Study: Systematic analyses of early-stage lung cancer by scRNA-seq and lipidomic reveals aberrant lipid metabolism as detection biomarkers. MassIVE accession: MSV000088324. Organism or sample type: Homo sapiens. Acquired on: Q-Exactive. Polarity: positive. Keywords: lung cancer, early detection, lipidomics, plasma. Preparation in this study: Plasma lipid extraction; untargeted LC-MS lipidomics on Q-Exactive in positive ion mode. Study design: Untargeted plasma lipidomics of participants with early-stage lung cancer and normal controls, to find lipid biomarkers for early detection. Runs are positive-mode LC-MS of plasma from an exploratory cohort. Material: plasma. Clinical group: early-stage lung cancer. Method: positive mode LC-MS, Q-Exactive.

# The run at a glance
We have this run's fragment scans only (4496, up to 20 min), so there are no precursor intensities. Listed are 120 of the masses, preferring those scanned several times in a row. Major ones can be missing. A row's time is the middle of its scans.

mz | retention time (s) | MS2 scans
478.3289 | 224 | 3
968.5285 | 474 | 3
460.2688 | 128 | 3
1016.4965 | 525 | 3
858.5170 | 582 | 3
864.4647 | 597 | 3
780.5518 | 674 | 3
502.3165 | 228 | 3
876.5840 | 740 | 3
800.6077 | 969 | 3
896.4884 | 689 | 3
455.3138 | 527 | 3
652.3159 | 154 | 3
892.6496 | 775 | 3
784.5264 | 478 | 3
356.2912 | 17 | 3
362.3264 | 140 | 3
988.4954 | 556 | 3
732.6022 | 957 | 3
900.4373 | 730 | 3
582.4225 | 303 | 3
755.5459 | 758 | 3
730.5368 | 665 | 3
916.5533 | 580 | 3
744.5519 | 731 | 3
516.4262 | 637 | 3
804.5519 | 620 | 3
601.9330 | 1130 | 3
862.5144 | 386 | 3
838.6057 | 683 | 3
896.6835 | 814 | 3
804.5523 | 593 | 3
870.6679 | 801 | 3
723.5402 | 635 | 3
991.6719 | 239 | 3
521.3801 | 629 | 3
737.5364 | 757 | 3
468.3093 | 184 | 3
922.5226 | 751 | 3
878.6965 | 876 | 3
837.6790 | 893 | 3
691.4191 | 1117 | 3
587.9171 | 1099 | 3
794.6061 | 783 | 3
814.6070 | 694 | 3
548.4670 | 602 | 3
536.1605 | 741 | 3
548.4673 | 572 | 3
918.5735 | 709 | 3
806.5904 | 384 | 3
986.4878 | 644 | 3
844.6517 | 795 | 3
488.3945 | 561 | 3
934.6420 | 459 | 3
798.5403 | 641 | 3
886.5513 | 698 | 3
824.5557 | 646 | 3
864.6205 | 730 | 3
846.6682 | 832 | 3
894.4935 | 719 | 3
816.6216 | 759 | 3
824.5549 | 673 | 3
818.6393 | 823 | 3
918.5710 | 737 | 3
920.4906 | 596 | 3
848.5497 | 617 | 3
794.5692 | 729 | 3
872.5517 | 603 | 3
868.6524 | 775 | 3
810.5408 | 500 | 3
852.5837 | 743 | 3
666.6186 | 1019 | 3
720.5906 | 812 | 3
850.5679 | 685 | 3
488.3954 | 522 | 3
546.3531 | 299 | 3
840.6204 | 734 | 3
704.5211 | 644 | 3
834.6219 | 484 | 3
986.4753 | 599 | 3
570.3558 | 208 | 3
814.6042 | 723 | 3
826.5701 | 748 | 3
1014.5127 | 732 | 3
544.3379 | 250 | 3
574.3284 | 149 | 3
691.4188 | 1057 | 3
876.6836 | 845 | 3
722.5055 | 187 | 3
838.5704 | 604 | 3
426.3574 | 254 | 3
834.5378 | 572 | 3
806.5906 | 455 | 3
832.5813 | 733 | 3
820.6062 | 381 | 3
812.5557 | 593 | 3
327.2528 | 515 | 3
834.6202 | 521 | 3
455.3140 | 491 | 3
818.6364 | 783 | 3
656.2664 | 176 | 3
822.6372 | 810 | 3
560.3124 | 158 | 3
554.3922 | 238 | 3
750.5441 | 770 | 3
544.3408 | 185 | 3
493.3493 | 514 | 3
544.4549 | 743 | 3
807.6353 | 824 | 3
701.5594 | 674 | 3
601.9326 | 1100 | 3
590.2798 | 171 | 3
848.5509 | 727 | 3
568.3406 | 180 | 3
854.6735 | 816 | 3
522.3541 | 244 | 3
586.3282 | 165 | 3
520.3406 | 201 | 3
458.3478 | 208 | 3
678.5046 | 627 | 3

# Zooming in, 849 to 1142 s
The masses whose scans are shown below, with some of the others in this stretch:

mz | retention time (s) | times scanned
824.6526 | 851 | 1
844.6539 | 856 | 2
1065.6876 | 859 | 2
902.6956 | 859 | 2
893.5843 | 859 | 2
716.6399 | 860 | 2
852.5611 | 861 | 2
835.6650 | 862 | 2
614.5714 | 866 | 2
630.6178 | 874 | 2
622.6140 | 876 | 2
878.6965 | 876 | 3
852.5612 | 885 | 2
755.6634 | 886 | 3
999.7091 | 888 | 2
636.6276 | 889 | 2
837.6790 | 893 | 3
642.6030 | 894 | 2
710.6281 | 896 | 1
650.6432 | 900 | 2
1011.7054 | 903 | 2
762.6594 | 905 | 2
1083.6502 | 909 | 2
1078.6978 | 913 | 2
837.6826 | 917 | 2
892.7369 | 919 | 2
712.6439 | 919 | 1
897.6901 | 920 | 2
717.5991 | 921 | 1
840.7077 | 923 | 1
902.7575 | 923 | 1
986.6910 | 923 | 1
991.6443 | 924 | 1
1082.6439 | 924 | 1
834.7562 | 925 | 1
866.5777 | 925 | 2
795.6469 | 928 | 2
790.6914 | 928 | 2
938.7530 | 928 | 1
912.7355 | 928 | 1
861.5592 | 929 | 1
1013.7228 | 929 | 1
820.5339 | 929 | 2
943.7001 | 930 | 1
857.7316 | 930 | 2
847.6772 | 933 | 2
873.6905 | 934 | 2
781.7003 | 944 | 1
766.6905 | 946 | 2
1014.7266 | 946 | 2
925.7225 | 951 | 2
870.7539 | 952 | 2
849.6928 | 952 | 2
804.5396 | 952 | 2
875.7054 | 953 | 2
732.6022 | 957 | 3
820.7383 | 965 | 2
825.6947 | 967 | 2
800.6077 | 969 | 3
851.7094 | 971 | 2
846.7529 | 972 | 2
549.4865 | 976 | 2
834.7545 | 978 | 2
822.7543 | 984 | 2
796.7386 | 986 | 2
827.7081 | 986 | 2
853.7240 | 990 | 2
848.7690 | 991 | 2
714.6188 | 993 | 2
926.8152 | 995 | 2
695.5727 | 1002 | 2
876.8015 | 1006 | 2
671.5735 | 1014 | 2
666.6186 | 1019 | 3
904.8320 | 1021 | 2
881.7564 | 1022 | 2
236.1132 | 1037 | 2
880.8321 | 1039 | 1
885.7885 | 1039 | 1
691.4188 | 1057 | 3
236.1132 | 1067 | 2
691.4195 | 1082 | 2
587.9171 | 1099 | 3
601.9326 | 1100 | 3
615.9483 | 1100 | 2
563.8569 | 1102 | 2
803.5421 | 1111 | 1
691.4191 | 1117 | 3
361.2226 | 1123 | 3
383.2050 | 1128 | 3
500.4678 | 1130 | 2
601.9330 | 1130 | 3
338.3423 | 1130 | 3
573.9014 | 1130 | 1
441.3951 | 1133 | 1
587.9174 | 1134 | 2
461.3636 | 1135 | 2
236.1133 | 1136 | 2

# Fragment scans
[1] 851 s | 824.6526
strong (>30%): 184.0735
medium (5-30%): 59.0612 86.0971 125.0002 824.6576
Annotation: Likely formula C48H90NO7P ([M+H]+, ion C48H91NO7P+).
Peaks: 86.0971 = C5H12N+; 125.0002 = C2H6O4P+; 184.0735 = C5H15NO4P+; 824.6576 = precursor

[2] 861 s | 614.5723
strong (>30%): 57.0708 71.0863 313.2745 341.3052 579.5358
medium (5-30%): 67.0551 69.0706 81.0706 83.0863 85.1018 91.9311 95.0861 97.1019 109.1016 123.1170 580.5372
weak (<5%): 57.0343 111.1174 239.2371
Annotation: Composition C37H76NO5+; not identified further. Likely class: Glycerolipids.
Peaks: 57.0343 = C3H5O+; 57.0708 = C4H9+; 67.0551 = C5H7+; 69.0706 = C5H9+; 71.0863 = C5H11+; 81.0706 = C6H9+; 83.0863 = C6H11+; 85.1018 = C6H13+; 95.0861 = C7H11+; 97.1019 = C7H13+; 109.1016 = C8H13+; 111.1174 = C8H15+; 123.1170 = C9H15+; 239.2371 = C16H31O+; 313.2745 = C19H37O3+; 341.3052 = C21H41O3+; 579.5358 = C37H71O4+ loss of H2O + NH3

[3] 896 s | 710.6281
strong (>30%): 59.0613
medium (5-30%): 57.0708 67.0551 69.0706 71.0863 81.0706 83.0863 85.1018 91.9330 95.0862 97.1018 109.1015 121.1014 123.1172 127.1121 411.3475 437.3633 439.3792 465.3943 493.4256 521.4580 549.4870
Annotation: [M+NH4]+ of TG 40:1, C43H80O6 (rule-based lipid annotation).
Peaks: 57.0708 = C4H9+; 67.0551 = C5H7+; 69.0706 = C5H9+; 71.0863 = C5H11+; 81.0706 = C6H9+; 83.0863 = C6H11+; 85.1018 = C6H13+; 95.0862 = C7H11+; 97.1018 = C7H13+; 109.1015 = C8H13+; 121.1014 = C9H13+; 123.1172 = C9H15+; 127.1121 = C8H15O+; 411.3475 = C25H47O4+; 437.3633 = C27H49O4+; 439.3792 = C27H51O4+; 465.3943 = C29H53O4+; 493.4256 = C31H57O4+; 521.4580 = C33H61O4+; 549.4870 = C35H65O4+

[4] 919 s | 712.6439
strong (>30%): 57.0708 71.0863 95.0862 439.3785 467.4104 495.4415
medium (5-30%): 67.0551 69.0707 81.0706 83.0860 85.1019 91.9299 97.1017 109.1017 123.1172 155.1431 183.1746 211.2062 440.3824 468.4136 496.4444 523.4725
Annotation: triacylglycerol; TG 40:0; C43H82O6; [M+NH4]+.
Peaks: 57.0708 = C4H9+; 67.0551 = C5H7+; 69.0707 = C5H9+; 71.0863 = C5H11+; 81.0706 = C6H9+; 83.0860 = C6H11+; 85.1019 = C6H13+; 95.0862 = C7H11+; 97.1017 = C7H13+; 109.1017 = C8H13+; 123.1172 = C9H15+; 155.1431 = C10H19O+; 183.1746 = C12H23O+; 211.2062 = C14H27O+; 439.3785 = C27H51O4+; 467.4104 = C29H55O4+; 495.4415 = C31H59O4+; 523.4725 = C33H63O4+

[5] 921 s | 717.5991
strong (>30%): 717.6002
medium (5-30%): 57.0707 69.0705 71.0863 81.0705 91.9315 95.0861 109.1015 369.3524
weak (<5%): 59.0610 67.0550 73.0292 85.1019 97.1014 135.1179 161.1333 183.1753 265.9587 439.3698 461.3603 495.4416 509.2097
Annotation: Appears at about the same time as scan 4, and together they fit one molecule, C43H82O6, as [M+NH4]+ there and [M+Na]+ here. So this ion is probably C43H82NaO6+.
Peaks: 57.0707 = C4H9+; 67.0550 = C5H7+; 69.0705 = C5H9+; 71.0863 = C5H11+; 73.0292 = C3H5O2+; 81.0705 = C6H9+; 85.1019 = C6H13+; 95.0861 = C7H11+; 97.1014 = C7H13+; 109.1015 = C8H13+; 135.1179 = C10H15+; 161.1333 = C12H17+; 183.1753 = C12H23O+; 461.3603 = C27H50NaO4+; 717.6002 = precursor

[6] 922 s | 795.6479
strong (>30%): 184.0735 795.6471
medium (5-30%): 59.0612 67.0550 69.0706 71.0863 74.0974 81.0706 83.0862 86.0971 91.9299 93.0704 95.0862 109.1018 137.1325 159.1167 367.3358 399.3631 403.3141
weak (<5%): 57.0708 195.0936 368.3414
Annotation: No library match. No formula scored well. By mass alone: 109.1018 C8H13+, 95.0862 C7H11+, 93.0704 C7H9+, 86.0971 C5H12N+, 83.0862 C6H11+, 81.0706 C6H9+, 74.0974 C4H12N+, 71.0863 C5H11+, 69.0706 C5H9+, 67.0550 C5H7+, 59.0612 C2H7N2+, 57.0708 C4H9+.

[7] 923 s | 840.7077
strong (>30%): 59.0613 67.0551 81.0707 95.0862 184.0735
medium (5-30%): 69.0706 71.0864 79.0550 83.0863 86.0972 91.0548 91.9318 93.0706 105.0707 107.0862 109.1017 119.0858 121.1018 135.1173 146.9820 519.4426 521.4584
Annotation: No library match. No formula scored well. By mass alone: 135.1173 C10H15+, 121.1018 C9H13+, 109.1017 C8H13+, 107.0862 C8H11+, 105.0707 C8H9+, 95.0862 C7H11+, 93.0706 C7H9+, 91.0548 C7H7+, 86.0972 C5H12N+, 83.0863 C6H11+, 81.0707 C6H9+, 79.0550 C6H7+, 71.0864 C5H11+, 69.0706 C5H9+, 67.0551 C5H7+, 59.0613 C2H7N2+. Often a marker: 91.0548 (benzyl or tropylium); isomers are possible.

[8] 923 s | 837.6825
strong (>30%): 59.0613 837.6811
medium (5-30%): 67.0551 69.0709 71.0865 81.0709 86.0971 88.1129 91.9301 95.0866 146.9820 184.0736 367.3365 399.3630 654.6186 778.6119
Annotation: Likely formula C47H95N2O6P ([M+Na]+, ion C47H95N2NaO6P+). A better scan would help confirm this.
Peaks: 59.0613 = C2H7N2+; 67.0551 = C5H7+; 69.0709 = C5H9+; 71.0865 = C5H11+; 81.0709 = C6H9+; 86.0971 = C5H12N+; 88.1129 = C5H14N+; 95.0866 = C7H11+; 778.6119 = C44H86NNaO6P+ loss of C3H9N; 837.6811 = precursor

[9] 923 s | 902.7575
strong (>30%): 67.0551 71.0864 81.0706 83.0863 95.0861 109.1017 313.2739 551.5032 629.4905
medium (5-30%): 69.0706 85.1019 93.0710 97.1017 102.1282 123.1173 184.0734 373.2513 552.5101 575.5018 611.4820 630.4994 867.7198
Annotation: Tentative composition C59H100NO5+. Another ion of the same compound would help confirm this.
Peaks: 67.0551 = C5H7+; 69.0706 = C5H9+; 71.0864 = C5H11+; 81.0706 = C6H9+; 83.0863 = C6H11+; 85.1019 = C6H13+; 93.0710 = C7H9+; 95.0861 = C7H11+; 97.1017 = C7H13+; 102.1282 = C6H16N+; 109.1017 = C8H13+; 123.1173 = C9H15+; 313.2739 = C19H37O3+; 373.2513 = C27H33O+; 551.5032 = C35H67O4+; 575.5018 = C37H67O4+; 629.4905 = C43H65O3+; 867.7198 = C59H95O4+ loss of H2O + NH3

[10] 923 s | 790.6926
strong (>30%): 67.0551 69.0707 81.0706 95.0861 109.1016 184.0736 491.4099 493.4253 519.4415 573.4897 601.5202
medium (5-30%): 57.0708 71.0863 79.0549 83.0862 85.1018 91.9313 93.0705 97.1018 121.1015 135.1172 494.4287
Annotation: [M+NH4]+ of TG 46:3, C49H88O6 (rule-based lipid annotation). Only the total of carbons and double bonds is known.
Peaks: 57.0708 = C4H9+; 67.0551 = C5H7+; 69.0707 = C5H9+; 71.0863 = C5H11+; 79.0549 = C6H7+; 81.0706 = C6H9+; 83.0862 = C6H11+; 85.1018 = C6H13+; 93.0705 = C7H9+; 95.0861 = C7H11+; 97.1018 = C7H13+; 109.1016 = C8H13+; 121.1015 = C9H13+; 135.1172 = C10H15+; 491.4099 = C31H55O4+; 493.4253 = C31H57O4+; 519.4415 = C33H59O4+; 573.4897 = C37H65O4+; 601.5202 = C39H69O4+

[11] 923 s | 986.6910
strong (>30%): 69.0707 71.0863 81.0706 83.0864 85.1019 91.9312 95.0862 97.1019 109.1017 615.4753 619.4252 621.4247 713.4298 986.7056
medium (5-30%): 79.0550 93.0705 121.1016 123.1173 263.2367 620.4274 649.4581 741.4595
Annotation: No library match. No formula scored well. By mass alone: 123.1173 C9H15+, 121.1016 C9H13+, 109.1017 C8H13+, 97.1019 C7H13+, 95.0862 C7H11+, 93.0705 C7H9+, 85.1019 C6H13+, 83.0864 C6H11+, 81.0706 C6H9+, 79.0550 C6H7+, 71.0863 C5H11+, 69.0707 C5H9+.

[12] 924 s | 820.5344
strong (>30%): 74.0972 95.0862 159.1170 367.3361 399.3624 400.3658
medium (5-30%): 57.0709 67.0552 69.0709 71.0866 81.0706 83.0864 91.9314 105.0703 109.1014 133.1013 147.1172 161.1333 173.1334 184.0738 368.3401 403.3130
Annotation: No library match. No formula scored well. By mass alone: 173.1334 C13H17+, 161.1333 C12H17+, 105.0703 C8H9+, 95.0862 C7H11+, 83.0864 C6H11+, 81.0706 C6H9+, 74.0972 C4H12N+, 71.0866 C5H11+, 69.0709 C5H9+, 67.0552 C5H7+, 57.0709 C4H9+.

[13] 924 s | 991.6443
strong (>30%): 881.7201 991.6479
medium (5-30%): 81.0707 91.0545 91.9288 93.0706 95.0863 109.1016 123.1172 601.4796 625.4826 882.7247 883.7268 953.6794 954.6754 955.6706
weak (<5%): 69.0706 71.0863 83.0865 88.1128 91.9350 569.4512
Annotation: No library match. No formula scored well. Losses from the precursor: HCl to 955.6706. By mass alone: 109.1016 C8H13+, 95.0863 C7H11+, 93.0706 C7H9+, 91.0545 C7H7+, 88.1128 C5H14N+, 83.0865 C6H11+, 81.0707 C6H9+, 71.0863 C5H11+, 69.0706 C5H9+.

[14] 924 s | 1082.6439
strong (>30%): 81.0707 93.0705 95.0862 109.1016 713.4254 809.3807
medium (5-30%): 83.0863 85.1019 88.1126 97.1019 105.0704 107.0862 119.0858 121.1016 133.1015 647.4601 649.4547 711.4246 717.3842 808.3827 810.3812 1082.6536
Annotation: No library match. No formula scored well. By mass alone: 121.1016 C9H13+, 109.1016 C8H13+, 107.0862 C8H11+, 105.0704 C8H9+, 97.1019 C7H13+, 95.0862 C7H11+, 93.0705 C7H9+, 88.1126 C5H14N+, 85.1019 C6H13+, 83.0863 C6H11+, 81.0707 C6H9+.

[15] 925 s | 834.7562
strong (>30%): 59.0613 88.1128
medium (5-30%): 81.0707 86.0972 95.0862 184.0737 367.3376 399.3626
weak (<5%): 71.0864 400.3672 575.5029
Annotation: Tentative composition C52H100NO6+.
Peaks: 71.0864 = C5H11+; 81.0707 = C6H9+; 95.0862 = C7H11+; 367.3376 = C27H43+; 399.3626 = C28H47O+; 575.5029 = C37H67O4+

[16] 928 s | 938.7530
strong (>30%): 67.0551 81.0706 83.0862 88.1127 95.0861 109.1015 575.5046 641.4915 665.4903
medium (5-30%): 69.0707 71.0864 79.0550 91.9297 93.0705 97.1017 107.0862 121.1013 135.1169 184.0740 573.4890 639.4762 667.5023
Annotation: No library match. No formula scored well. By mass alone: 109.1015 C8H13+, 107.0862 C8H11+, 97.1017 C7H13+, 95.0861 C7H11+, 93.0705 C7H9+, 88.1127 C5H14N+, 83.0862 C6H11+, 81.0706 C6H9+, 79.0550 C6H7+, 71.0864 C5H11+, 69.0707 C5H9+, 67.0551 C5H7+.

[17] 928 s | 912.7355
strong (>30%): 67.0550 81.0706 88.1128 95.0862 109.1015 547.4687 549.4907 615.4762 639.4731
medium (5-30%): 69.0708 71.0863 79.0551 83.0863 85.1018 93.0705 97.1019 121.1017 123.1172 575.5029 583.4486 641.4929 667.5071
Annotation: Tentative composition C55H103KNO6+. Another ion of the same compound would help confirm this.
Peaks: 67.0550 = C5H7+; 69.0708 = C5H9+; 71.0863 = C5H11+; 79.0551 = C6H7+; 81.0706 = C6H9+; 83.0863 = C6H11+; 85.1018 = C6H13+; 88.1128 = C5H14N+; 93.0705 = C7H9+; 95.0862 = C7H11+; 97.1019 = C7H13+; 109.1015 = C8H13+; 121.1017 = C9H13+; 123.1172 = C9H15+; 547.4687 = C37H64K+; 549.4907 = C35H65O4+; 583.4486 = C36H64KO3+; 615.4762 = C37H68KO4+; 639.4731 = C39H68KO4+; 641.4929 = C39H70KO4+; 667.5071 = C41H72KO4+

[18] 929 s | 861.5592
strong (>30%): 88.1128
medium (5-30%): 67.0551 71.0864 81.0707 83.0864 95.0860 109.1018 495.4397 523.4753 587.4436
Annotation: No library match. No formula scored well. By mass alone: 109.1018 C8H13+, 95.0860 C7H11+, 88.1128 C5H14N+, 83.0864 C6H11+, 81.0707 C6H9+, 71.0864 C5H11+, 67.0551 C5H7+.

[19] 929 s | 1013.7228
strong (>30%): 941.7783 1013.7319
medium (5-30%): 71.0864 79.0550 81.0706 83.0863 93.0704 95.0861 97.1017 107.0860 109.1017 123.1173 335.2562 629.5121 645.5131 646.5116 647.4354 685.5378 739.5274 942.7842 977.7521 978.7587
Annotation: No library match. No formula scored well. Losses from the precursor: HCl to 977.7521. By mass alone: 123.1173 C9H15+, 109.1017 C8H13+, 107.0860 C8H11+, 97.1017 C7H13+, 95.0861 C7H11+, 93.0704 C7H9+, 83.0863 C6H11+, 81.0706 C6H9+, 79.0550 C6H7+, 71.0864 C5H11+.

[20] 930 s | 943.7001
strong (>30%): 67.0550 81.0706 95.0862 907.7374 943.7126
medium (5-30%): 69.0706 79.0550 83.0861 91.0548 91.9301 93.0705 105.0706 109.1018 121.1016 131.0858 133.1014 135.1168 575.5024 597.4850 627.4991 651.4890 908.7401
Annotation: Likely formula C29H48O4 ([2M+Na]+, ion C58H96NaO8+). Another ion of the same compound would help confirm this.
Peaks: 67.0550 = C5H7+; 69.0706 = C5H9+; 79.0550 = C6H7+; 81.0706 = C6H9+; 83.0861 = C6H11+; 91.0548 = C7H7+; 93.0705 = C7H9+; 95.0862 = C7H11+; 105.0706 = C8H9+; 109.1018 = C8H13+; 121.1016 = C9H13+; 131.0858 = C10H11+; 133.1014 = C10H13+; 135.1168 = C10H15+; 597.4850 = C37H66NaO4+; 943.7126 = precursor

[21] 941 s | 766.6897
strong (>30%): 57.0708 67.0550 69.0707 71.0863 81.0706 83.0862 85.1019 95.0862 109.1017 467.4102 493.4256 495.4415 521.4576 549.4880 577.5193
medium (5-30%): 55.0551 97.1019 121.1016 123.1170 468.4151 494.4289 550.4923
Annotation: Lipid: TG 44:1 (C47H88O6, [M+NH4]+).
Peaks: 55.0551 = C4H7+; 57.0708 = C4H9+; 67.0550 = C5H7+; 69.0707 = C5H9+; 71.0863 = C5H11+; 81.0706 = C6H9+; 83.0862 = C6H11+; 85.1019 = C6H13+; 95.0862 = C7H11+; 97.1019 = C7H13+; 109.1017 = C8H13+; 121.1016 = C9H13+; 123.1170 = C9H15+; 467.4102 = C29H55O4+; 493.4256 = C31H57O4+; 495.4415 = C31H59O4+; 521.4576 = C33H61O4+; 549.4880 = C35H65O4+; 577.5193 = C37H69O4+

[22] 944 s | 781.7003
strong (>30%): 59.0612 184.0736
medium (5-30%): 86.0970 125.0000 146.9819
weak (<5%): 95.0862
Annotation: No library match. No formula scored well. By mass alone: 86.0970 C5H12N+, 59.0612 C2H7N2+.

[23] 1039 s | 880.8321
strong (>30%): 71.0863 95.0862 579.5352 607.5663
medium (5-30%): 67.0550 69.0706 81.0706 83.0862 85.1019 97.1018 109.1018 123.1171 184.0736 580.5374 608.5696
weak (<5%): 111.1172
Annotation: Level 3: TG 52:0 | C55H106O6 | [M+NH4]+.
Peaks: 67.0550 = C5H7+; 69.0706 = C5H9+; 71.0863 = C5H11+; 81.0706 = C6H9+; 83.0862 = C6H11+; 85.1019 = C6H13+; 95.0862 = C7H11+; 97.1018 = C7H13+; 109.1018 = C8H13+; 111.1172 = C8H15+; 123.1171 = C9H15+; 579.5352 = C37H71O4+; 607.5663 = C39H75O4+

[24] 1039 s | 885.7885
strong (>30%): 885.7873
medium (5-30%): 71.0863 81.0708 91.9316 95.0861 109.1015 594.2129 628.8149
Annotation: Comes out with scan 23, and together they fit one molecule, C55H106O6, as [M+NH4]+ there and [M+Na]+ here. That would make the ion C55H106NaO6+.
Peaks: 71.0863 = C5H11+; 81.0708 = C6H9+; 95.0861 = C7H11+; 109.1015 = C8H13+; 885.7873 = precursor

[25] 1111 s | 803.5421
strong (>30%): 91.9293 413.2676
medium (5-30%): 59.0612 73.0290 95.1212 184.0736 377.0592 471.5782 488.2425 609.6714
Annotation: Tentative composition C48H76NaO8+.
Peaks: 73.0290 = C3H5O2+

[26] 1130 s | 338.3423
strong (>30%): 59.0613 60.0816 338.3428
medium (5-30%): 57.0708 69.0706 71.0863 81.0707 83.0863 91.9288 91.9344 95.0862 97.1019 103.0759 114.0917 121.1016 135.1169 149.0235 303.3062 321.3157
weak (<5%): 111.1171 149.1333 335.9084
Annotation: Likely formula C22H43NO ([M+H]+, ion C22H44NO+).

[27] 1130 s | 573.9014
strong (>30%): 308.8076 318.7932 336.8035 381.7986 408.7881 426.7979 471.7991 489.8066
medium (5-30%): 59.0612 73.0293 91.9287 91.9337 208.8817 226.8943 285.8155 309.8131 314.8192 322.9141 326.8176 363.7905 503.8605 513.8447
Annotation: Reads as inorganic or metal-containing ion.

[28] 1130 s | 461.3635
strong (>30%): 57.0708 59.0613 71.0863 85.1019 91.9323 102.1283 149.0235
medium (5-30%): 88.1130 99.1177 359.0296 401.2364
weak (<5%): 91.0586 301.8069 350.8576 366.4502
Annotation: Likely formula C29H48O4 ([M+H]+, ion C29H49O4+).
Peaks: 57.0708 = C4H9+; 71.0863 = C5H11+; 85.1019 = C6H13+; 99.1177 = C7H15+; 149.0235 = C8H5O3+

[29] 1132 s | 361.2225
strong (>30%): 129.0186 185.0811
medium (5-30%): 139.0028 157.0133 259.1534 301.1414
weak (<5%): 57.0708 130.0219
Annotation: [M+H]+ of C18H32O7; probably Tributyl citrate, CCCCOC(=O)CC(O)(CC(=O)OCCCC)C(=O)OCCCC or a near isomer. Likely class: Carboxylic acids and derivatives.
Peaks: 57.0708 = C4H9+; 129.0186 = C5H5O4+; 157.0133 = C6H5O5+; 185.0811 = C9H13O4+; 259.1534 = C13H23O5+
Ranked candidates for C18H32O7 [M+H]+: Tributyl citrate, CCCCOC(=O)CC(O)(CC(=O)OCCCC)C(=O)OCCCC: 0.40; tris(2-methylpropyl) 2-hydroxypropane-1,2,3-tricarboxylate, CC(C)COC(=O)CC(O)(CC(=O)OCC(C)C)C(=O)OCC(C)C: 0.05; other: 0.55

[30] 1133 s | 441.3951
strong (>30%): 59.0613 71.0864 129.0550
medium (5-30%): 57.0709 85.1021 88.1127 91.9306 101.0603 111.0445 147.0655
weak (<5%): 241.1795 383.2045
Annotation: Likely formula C27H52O4 ([M+H]+, ion C27H53O4+).
Peaks: 57.0709 = C4H9+; 71.0864 = C5H11+; 85.1021 = C6H13+; 101.0603 = C5H9O2+; 111.0445 = C6H7O2+; 129.0550 = C6H9O3+; 147.0655 = C6H11O4+; 241.1795 = C14H25O3+
Ranked candidates for C27H52O4 [M+H]+: CCCCCCCCCCCCCOC(=O)CCCCC(=O)OCCCCCCCC (in silico): 0.14; other: 0.86

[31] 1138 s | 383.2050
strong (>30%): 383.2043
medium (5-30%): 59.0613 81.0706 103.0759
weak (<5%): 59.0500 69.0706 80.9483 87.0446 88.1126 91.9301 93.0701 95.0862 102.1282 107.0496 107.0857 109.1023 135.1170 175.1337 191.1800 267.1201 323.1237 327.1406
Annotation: [M+Na]+ of C18H32O7, probably Tributyl citrate, CCCCOC(=O)CC(O)(CC(=O)OCCCC)C(=O)OCCCC. A better scan would help confirm this.
Peaks: 59.0500 = C3H7O+; 69.0706 = C5H9+; 81.0706 = C6H9+; 87.0446 = C4H7O2+; 93.0701 = C7H9+; 95.0862 = C7H11+; 103.0759 = C5H11O2+ (*C(=O)OCCCC); 107.0496 = C7H7O+; 107.0857 = C8H11+; 109.1023 = C8H13+; 135.1170 = C10H15+; 175.1337 = C9H19O3+; 191.1800 = C14H23+; 267.1201 = C12H20NaO5+; 327.1406 = C14H24NaO7+ loss of C4H8; 383.2043 = precursor
Ranked candidates for C18H32O7 [M+Na]+: Tributyl citrate, CCCCOC(=O)CC(O)(CC(=O)OCCCC)C(=O)OCCCC: 0.74; other: 0.26

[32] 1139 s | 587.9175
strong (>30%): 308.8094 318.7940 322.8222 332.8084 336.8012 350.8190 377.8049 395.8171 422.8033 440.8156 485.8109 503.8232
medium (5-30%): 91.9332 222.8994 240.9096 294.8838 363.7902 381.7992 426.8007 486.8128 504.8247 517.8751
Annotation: Reads as inorganic or metal-containing ion.

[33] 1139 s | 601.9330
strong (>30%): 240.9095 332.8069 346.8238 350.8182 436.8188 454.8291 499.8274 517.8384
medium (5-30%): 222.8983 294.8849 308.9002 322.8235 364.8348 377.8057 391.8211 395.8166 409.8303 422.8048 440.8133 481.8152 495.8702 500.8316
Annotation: Reads as inorganic or metal-containing ion.

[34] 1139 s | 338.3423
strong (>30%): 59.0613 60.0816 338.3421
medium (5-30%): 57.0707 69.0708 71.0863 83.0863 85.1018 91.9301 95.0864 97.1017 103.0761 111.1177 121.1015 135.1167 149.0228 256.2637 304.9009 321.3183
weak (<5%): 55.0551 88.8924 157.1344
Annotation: Likely formula C22H43NO ([M+H]+, ion C22H44NO+).

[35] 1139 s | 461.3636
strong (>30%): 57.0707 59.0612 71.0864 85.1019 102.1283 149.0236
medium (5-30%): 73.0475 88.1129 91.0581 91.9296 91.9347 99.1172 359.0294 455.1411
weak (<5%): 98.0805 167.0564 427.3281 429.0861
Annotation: Likely formula C29H48O4 ([M+H]+, ion C29H49O4+).
Peaks: 57.0707 = C4H9+; 71.0864 = C5H11+; 85.1019 = C6H13+; 99.1172 = C7H15+; 149.0236 = C8H5O3+

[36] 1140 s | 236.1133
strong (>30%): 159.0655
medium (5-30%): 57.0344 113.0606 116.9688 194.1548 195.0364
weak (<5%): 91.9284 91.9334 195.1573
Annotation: Tentatively triacetin, CC(=O)OCC(COC(C)=O)OC(C)=O (C9H14O6, [M+NH4]+).
Peaks: 57.0344 = C3H5O+; 113.0606 = C6H9O2+; 159.0655 = C7H11O4+ loss of C2H7NO2
Ranked candidates for C9H14O6 [M+NH4]+: triacetin, CC(=O)OCC(COC(C)=O)OC(C)=O: 0.53; 1,1-diacetyloxypropan-2-yl acetate, CC(=O)OC(C)C(OC(C)=O)OC(C)=O: 0.04; other: 0.43

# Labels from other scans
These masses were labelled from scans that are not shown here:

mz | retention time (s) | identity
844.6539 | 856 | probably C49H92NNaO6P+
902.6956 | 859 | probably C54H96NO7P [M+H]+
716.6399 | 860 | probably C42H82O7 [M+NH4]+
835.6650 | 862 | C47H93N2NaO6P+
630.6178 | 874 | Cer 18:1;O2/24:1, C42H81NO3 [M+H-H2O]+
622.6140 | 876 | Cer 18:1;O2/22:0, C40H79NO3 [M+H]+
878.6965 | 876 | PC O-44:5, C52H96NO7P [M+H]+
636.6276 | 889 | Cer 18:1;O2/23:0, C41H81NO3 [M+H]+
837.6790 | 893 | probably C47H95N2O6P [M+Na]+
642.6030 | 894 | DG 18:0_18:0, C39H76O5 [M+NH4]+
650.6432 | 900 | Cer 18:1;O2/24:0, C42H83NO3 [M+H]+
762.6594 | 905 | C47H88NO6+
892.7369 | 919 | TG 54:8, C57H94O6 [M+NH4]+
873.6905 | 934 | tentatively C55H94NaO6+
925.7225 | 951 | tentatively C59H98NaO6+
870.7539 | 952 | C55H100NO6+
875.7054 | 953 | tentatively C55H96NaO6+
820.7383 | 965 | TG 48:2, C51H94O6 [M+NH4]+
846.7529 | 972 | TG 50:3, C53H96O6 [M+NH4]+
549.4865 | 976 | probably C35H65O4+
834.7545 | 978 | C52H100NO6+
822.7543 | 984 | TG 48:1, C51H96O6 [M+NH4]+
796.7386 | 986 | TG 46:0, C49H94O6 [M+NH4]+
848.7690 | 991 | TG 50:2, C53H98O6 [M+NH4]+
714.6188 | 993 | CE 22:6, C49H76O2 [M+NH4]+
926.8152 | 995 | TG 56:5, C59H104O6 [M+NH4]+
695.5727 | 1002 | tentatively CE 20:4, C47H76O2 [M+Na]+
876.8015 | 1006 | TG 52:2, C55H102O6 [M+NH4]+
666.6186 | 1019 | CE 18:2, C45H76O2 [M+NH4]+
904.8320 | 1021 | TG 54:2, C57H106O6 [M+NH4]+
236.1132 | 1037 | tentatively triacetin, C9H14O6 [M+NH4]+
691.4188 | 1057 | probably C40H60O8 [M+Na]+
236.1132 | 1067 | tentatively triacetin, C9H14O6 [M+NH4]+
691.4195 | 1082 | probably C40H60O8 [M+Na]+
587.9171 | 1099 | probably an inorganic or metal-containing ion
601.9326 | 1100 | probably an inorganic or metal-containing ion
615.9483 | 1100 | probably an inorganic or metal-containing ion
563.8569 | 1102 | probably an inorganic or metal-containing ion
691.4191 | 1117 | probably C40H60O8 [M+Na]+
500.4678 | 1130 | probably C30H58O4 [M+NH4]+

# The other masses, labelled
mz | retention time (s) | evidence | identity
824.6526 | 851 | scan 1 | probably C48H90NO7P [M+H]+
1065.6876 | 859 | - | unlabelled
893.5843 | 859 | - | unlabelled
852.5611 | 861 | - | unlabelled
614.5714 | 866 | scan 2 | C37H76NO5+
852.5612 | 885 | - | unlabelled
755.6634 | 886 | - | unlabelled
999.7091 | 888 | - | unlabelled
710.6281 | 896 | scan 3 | TG 40:1, C43H80O6 [M+NH4]+
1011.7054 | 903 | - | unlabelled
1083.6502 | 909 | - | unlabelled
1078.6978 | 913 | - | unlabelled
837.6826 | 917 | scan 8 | probably C47H95N2O6P [M+Na]+
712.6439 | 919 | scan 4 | TG 40:0, C43H82O6 [M+NH4]+
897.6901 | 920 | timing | probably [M+Na]+ of the molecule that gives 892.7369 (TG 54:8)
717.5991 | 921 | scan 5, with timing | probably [M+Na]+ of the molecule that gives 712.6439 (TG 40:0)
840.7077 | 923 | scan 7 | unlabelled
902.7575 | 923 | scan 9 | tentatively C59H100NO5+
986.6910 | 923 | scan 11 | unlabelled
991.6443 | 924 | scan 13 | unlabelled
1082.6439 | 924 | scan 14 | unlabelled
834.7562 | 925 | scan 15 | tentatively C52H100NO6+
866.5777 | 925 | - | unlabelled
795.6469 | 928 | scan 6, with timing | probably [M+Na]+ of the molecule that gives 790.6914 (TG 46:3)
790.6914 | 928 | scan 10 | TG 46:3, C49H88O6 [M+NH4]+
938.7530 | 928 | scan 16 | unlabelled
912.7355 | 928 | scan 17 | tentatively C55H103KNO6+
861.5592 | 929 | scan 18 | unlabelled
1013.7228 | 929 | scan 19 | unlabelled
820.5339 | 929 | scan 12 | unlabelled
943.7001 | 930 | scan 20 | probably C29H48O4 [2M+Na]+
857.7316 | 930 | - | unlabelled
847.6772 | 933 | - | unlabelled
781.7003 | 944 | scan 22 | unlabelled
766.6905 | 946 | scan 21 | TG 44:1, C47H88O6 [M+NH4]+
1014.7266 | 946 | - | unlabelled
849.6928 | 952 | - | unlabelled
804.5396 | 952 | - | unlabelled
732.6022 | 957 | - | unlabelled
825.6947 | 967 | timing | probably [M+Na]+ of the molecule that gives 820.7383 (TG 48:2)
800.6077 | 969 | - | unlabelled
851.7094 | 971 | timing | probably [M+Na]+ of the molecule that gives 846.7529 (TG 50:3)
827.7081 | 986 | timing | probably [M+Na]+ of the molecule that gives 822.7543 (TG 48:1)
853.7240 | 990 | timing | probably [M+Na]+ of the molecule that gives 848.7690 (TG 50:2)
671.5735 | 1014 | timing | probably [M+Na]+ of the molecule that gives 666.6186 (CE 18:2)
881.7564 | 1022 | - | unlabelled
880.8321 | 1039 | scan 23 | TG 52:0, C55H106O6 [M+NH4]+
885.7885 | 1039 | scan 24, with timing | probably [M+Na]+ of the molecule that gives 880.8321 (TG 52:0)
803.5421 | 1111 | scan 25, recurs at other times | tentatively C48H76NaO8+ (perhaps background, or a peak's tail)
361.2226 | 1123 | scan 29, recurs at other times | likely Tributyl citrate or an isomer, C18H32O7 [M+H]+, usually a lab contaminant (perhaps background, or a peak's tail)
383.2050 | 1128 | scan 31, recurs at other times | likely Tributyl citrate, C18H32O7 [M+Na]+, usually a lab contaminant (perhaps background, or a peak's tail)
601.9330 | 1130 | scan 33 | probably an inorganic or metal-containing ion
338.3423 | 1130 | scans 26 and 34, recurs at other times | probably C22H43NO [M+H]+ (perhaps background, or a peak's tail)
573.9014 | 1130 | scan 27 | probably an inorganic or metal-containing ion
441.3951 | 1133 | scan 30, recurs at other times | probably C27H52O4 [M+H]+ (perhaps background, or a peak's tail)
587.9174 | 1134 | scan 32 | probably an inorganic or metal-containing ion
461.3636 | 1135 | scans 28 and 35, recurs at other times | probably C29H48O4 [M+H]+ (perhaps background, or a peak's tail)
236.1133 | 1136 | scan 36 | tentatively triacetin, C9H14O6 [M+NH4]+

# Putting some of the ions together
- At 919 s, 2 masses probably come from one molecule, TG 54:8 (C57H94O6): 892.7369 [M+NH4]+ and 897.6901 [M+Na]+.
- At 919 s, 2 masses probably come from one molecule, TG 40:0 (C43H82O6): 712.6439 [M+NH4]+ and 717.5991 [M+Na]+.
- At 928 s, 2 masses probably come from one molecule, TG 46:3 (C49H88O6): 790.6914 [M+NH4]+ and 795.6469 [M+Na]+.
- At 965 s, 2 masses probably come from one molecule, TG 48:2 (C51H94O6): 820.7383 [M+NH4]+ and 825.6947 [M+Na]+.
- At 972 s, 2 masses probably come from one molecule, TG 50:3 (C53H96O6): 846.7529 [M+NH4]+ and 851.7094 [M+Na]+.
- At 984 s, 2 masses probably come from one molecule, TG 48:1 (C51H96O6): 822.7543 [M+NH4]+ and 827.7081 [M+Na]+.
- At 991 s, 2 masses probably come from one molecule, TG 50:2 (C53H98O6): 848.7690 [M+NH4]+ and 853.7240 [M+Na]+.
- At 1019 s, 2 masses probably come from one molecule, CE 18:2 (C45H76O2): 666.6186 [M+NH4]+ and 671.5735 [M+Na]+.
- At 1039 s, 2 masses probably come from one molecule, TG 52:0 (C55H106O6): 880.8321 [M+NH4]+ and 885.7885 [M+Na]+.